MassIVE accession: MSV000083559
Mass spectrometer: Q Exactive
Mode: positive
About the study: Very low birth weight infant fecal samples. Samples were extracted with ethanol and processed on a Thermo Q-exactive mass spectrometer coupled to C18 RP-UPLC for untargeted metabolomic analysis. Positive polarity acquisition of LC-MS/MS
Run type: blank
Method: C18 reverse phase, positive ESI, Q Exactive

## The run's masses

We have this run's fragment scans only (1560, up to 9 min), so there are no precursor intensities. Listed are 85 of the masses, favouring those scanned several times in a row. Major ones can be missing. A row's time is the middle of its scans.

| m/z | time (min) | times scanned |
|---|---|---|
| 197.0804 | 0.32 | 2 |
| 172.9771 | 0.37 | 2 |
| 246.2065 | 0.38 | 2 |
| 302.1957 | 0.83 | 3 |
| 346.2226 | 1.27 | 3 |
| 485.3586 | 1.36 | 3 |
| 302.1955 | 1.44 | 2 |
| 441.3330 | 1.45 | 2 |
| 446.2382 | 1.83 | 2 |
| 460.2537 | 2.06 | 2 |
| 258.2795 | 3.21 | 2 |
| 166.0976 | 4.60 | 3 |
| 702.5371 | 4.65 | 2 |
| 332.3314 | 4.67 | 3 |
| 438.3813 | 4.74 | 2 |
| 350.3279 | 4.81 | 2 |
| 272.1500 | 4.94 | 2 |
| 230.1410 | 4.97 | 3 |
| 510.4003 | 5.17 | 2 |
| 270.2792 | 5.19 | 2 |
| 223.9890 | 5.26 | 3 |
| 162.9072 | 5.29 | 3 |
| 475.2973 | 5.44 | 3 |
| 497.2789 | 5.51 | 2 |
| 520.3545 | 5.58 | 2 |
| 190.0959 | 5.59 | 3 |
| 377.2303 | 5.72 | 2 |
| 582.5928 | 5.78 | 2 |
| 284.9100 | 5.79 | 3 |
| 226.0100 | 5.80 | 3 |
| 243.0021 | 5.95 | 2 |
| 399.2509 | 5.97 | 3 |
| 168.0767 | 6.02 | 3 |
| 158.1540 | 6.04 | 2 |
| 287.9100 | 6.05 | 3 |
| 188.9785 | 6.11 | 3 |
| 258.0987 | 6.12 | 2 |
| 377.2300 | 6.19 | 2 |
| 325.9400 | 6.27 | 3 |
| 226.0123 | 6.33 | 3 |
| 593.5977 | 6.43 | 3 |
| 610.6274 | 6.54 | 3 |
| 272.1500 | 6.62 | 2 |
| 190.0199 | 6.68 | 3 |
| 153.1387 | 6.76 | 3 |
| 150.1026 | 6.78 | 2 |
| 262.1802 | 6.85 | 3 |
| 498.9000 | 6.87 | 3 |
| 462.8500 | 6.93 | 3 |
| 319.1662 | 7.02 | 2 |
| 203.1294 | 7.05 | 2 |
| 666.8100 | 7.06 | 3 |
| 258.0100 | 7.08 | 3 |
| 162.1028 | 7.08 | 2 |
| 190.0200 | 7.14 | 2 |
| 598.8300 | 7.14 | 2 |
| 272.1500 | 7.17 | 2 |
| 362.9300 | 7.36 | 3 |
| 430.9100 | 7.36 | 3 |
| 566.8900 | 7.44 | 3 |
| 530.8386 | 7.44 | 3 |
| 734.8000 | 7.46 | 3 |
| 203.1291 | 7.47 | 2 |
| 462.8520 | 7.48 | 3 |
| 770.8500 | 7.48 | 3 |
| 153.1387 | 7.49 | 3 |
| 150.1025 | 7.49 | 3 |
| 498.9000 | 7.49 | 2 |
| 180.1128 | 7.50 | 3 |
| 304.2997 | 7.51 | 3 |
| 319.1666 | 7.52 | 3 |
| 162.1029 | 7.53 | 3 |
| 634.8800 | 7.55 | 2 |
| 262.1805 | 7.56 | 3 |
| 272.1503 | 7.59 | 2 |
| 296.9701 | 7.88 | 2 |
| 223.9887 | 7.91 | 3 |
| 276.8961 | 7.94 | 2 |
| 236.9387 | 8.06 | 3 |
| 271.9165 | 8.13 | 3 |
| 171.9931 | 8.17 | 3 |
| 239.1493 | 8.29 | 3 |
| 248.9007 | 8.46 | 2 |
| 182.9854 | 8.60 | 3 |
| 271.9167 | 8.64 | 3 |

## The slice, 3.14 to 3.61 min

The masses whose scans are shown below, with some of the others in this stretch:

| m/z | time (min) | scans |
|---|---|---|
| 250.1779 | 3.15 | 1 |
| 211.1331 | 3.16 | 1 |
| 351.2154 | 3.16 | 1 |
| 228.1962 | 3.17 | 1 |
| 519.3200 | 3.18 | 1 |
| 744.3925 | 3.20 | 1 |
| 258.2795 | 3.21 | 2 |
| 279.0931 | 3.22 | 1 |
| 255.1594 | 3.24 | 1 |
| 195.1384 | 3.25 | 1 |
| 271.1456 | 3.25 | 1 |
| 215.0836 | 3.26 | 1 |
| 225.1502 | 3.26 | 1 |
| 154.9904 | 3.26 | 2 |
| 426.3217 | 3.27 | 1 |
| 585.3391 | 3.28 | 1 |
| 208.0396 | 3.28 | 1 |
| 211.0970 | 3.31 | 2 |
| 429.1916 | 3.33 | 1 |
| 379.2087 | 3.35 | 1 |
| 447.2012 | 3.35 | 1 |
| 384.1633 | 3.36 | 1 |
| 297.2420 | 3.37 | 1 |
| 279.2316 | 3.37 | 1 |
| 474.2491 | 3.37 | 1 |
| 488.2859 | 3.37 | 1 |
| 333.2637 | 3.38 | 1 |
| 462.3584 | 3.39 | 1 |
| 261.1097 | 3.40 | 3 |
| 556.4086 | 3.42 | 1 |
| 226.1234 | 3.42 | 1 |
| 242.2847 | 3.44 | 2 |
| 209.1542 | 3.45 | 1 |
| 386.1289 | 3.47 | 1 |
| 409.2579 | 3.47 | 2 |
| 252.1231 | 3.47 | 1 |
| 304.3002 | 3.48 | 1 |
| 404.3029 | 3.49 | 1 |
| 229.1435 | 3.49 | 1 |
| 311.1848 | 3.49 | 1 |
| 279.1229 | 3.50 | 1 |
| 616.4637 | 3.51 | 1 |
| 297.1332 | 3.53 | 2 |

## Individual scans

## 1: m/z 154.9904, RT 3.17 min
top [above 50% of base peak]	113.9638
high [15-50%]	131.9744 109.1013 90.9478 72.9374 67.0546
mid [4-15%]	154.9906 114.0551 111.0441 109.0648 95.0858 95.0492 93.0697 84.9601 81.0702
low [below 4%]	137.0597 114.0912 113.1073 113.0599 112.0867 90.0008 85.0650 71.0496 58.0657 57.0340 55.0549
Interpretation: Probably not a sample metabolite as such: iron adduct ion, FeC4H7N2O+. Confidence 0.95.

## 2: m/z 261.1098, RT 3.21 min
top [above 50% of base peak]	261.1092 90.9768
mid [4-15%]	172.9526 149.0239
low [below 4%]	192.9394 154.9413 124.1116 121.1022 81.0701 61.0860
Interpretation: The ion is C13H18NaO4+. Another ion of the same compound would help confirm this. Much of the strong signal is not assigned to this ion.

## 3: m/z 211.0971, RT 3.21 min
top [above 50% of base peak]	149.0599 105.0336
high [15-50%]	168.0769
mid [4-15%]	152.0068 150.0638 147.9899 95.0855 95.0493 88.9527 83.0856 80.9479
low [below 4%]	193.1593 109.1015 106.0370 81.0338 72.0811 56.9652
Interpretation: [M+H]+ of C11H14O4; best candidate, uncertain: 2-(2-Hydroxyethoxy)ethyl benzoate, O=C(OCCOCCO)c1ccccc1. Confidence 0.56.
Peaks: 149.0599 C9H9O2+ loss of C2H6O2; 105.0336 C7H5O+; 95.0855 C7H11+; 95.0493 C6H7O+; 83.0856 C6H11+
Candidates for C11H14O4 [M+H]+, with the chance of each: 2-(2-Hydroxyethoxy)ethyl benzoate, O=C(OCCOCCO)c1ccccc1: 56%; not listed: 44%

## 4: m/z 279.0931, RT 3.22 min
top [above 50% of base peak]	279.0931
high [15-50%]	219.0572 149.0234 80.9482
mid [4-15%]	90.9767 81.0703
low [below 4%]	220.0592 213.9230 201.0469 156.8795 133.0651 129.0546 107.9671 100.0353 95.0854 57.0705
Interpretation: The ion is C18H16OP+.

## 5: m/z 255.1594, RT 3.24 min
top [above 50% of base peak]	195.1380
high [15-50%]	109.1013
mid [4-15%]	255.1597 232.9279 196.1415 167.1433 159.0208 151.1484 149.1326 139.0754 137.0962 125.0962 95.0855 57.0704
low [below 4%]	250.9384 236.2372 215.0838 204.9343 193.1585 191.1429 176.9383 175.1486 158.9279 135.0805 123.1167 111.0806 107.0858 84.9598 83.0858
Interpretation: C14H23O4+; most likely C14H22O4 as [M+H]+. No structure assigned. Confidence 0.86.
Peaks: 255.1597 precursor; 195.1380 C12H19O2+ loss of C2H4O2; 167.1433 C11H19O+ loss of C3H4O3; 151.1484 C11H19+; 149.1326 C11H17+; 139.0754 C8H11O2+; 137.0962 C9H13O+; 125.0962 C8H13O+; 109.1013 C8H13+; 95.0855 C7H11+; 57.0704 C4H9+

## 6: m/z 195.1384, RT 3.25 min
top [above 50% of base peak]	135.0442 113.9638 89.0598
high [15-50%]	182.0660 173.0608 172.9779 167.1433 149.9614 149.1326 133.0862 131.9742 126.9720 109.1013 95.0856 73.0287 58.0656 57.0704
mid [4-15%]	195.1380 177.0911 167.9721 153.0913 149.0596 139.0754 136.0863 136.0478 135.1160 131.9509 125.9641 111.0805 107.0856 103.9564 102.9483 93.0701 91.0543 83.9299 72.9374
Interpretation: C12H19O2+; most likely C12H18O2 as [M+H]+. No structure assigned.

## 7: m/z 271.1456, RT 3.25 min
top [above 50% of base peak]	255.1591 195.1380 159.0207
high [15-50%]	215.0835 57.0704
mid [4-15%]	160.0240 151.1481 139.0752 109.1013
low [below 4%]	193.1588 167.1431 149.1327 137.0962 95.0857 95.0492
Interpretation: Ion formula probably C14H24O3P+.

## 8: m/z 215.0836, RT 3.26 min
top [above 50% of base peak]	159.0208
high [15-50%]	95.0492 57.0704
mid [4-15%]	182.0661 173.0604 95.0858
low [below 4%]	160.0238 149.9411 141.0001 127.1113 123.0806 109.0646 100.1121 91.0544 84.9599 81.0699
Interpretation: C10H16O3P+; most likely C10H15O3P as [M+H]+. No structure assigned. Confidence 0.80.
Peaks: 159.0208 C6H8O3P+ loss of C4H8; 95.0858 C7H11+; 57.0704 C4H9+
Candidates for C10H15O3P [M+H]+, with the chance of each: tert-butyl(phenoxy)phosphinic acid, CC(C)(C)P(=O)(O)Oc1ccccc1: 16%; (2-tert-butylphenyl) dihydrogen phosphite, CC(C)(C)c1ccccc1OP(O)O: 4%; not listed: 80%

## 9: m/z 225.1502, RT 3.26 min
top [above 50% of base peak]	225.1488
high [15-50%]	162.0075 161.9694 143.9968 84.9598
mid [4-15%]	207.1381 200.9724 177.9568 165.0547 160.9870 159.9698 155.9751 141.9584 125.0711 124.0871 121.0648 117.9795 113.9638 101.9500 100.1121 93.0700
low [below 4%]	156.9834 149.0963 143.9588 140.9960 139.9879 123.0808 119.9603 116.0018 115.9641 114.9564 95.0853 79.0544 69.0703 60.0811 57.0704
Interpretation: The ion is C13H21O3+. A better scan would help confirm this.

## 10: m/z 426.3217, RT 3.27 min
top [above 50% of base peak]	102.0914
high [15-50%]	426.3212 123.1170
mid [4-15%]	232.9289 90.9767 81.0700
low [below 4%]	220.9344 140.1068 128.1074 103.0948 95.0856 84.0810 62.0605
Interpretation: Ion formula probably C24H44NO5+. Confidence 0.61.
Peaks: 426.3212 precursor; 123.1170 C9H15+; 102.0914 C5H12NO+; 81.0700 C6H9+

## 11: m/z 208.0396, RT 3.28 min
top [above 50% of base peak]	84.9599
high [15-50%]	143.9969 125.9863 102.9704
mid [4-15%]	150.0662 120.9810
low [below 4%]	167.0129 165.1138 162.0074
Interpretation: Probably not a sample metabolite as such: calcium adduct ion, CaC7H10N3O2+. Confidence 0.80.

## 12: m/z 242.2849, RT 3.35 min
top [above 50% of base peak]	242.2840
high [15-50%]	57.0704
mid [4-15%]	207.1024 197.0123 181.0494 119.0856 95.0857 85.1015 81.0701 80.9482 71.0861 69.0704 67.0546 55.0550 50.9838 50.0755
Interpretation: The ion is C16H36N+.

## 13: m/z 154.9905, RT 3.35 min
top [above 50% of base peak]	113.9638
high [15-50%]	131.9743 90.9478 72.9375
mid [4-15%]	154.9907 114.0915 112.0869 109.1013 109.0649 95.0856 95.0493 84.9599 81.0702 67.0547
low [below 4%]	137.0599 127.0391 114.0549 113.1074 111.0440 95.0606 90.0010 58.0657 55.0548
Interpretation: Probably not a sample metabolite as such: iron adduct ion, FeC4H7N2O+. Confidence 0.96.

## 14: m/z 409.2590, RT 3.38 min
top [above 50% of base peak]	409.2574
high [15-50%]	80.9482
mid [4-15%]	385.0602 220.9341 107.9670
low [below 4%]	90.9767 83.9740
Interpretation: Ion formula probably C21H38NaO6+. Another ion of the same compound would help confirm this.

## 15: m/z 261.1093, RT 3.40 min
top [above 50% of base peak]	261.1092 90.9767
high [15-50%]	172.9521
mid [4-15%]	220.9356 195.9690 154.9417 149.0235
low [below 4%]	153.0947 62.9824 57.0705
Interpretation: The ion is C13H18NaO4+. Another ion of the same compound would help confirm this. Much of the strong signal is not assigned to this ion.

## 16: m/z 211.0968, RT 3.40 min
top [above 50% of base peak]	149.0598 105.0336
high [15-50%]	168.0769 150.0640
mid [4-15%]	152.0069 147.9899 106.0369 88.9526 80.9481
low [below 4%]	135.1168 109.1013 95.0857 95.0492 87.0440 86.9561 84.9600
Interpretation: [M+H]+ of C11H14O4; best candidate, uncertain: 2-(2-Hydroxyethoxy)ethyl benzoate, O=C(OCCOCCO)c1ccccc1. Confidence 0.57.
Peaks: 149.0598 C9H9O2+ loss of C2H6O2; 105.0336 C7H5O+
Candidates for C11H14O4 [M+H]+, with the chance of each: 2-(2-Hydroxyethoxy)ethyl benzoate, O=C(OCCOCCO)c1ccccc1: 57%; not listed: 43%

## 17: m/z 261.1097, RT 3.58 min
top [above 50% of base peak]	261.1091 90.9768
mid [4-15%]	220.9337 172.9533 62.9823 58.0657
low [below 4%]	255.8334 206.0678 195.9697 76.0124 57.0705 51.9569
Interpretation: The ion is C13H18NaO4+. Another ion of the same compound would help confirm this. Much of the strong signal is not assigned to this ion.

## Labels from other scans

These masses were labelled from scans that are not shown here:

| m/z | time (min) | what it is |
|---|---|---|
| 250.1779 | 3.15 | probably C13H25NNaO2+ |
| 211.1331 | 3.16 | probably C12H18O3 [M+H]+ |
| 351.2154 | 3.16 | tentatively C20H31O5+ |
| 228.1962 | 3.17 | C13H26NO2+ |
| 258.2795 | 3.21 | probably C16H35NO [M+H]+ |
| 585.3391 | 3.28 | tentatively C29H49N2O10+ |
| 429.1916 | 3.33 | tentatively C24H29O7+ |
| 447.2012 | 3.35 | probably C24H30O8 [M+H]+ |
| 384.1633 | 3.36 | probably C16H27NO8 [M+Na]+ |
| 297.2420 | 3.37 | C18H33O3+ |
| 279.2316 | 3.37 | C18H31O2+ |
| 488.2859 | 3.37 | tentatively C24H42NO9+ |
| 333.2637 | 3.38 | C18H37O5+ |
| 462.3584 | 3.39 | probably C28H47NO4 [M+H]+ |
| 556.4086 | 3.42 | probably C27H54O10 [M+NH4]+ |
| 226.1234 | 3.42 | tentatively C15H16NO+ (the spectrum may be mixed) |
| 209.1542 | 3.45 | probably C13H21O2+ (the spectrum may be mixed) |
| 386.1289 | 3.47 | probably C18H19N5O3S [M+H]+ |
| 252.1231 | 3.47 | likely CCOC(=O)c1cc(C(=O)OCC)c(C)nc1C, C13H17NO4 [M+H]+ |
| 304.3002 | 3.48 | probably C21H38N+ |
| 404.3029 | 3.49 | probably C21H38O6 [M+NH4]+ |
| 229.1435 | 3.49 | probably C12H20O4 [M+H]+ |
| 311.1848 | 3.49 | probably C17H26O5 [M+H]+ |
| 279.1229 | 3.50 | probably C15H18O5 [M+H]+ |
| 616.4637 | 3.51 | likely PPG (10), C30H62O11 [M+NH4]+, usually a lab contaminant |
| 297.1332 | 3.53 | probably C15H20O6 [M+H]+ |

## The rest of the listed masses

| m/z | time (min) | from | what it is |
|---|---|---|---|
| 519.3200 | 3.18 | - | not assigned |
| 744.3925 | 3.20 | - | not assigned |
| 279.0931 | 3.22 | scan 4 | probably C18H16OP+ |
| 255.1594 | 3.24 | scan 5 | probably C14H22O4 [M+H]+ |
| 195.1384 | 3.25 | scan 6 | probably C12H18O2 [M+H]+ |
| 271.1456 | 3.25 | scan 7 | tentatively C14H24O3P+ |
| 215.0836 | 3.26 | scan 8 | probably C10H15O3P [M+H]+ |
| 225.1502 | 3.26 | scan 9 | probably C13H21O3+ |
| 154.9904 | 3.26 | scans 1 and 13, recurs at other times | probably an iron adduct ion (perhaps background, or a peak's tail) |
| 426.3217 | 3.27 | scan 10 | tentatively C24H44NO5+ |
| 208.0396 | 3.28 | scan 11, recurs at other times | probably a calcium adduct ion (perhaps background, or a peak's tail) |
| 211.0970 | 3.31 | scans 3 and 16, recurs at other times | tentatively 2-(2-Hydroxyethoxy)ethyl benzoate, C11H14O4 [M+H]+, usually a lab contaminant (perhaps background, or a peak's tail) |
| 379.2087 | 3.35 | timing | probably [M+NH4]+ of the molecule that gives 384.1633 (C16H27NO8) |
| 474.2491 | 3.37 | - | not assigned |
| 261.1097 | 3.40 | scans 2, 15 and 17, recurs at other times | probably C13H18NaO4+ (the spectrum may be mixed) (perhaps background, or a peak's tail) |
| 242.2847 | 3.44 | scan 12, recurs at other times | probably C16H36N+ (perhaps background, or a peak's tail) |
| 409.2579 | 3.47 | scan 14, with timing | probably [M+Na]+ of the molecule that gives 404.3029 (C21H38O6) |

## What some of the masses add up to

- At 3.36 min, 2 masses probably come from one molecule, C16H27NO8: 384.1633 [M+Na]+ and 379.2087 [M+NH4]+.
- At 3.49 min, 2 masses probably come from one molecule, C21H38O6: 404.3029 [M+NH4]+ and 409.2579 [M+Na]+.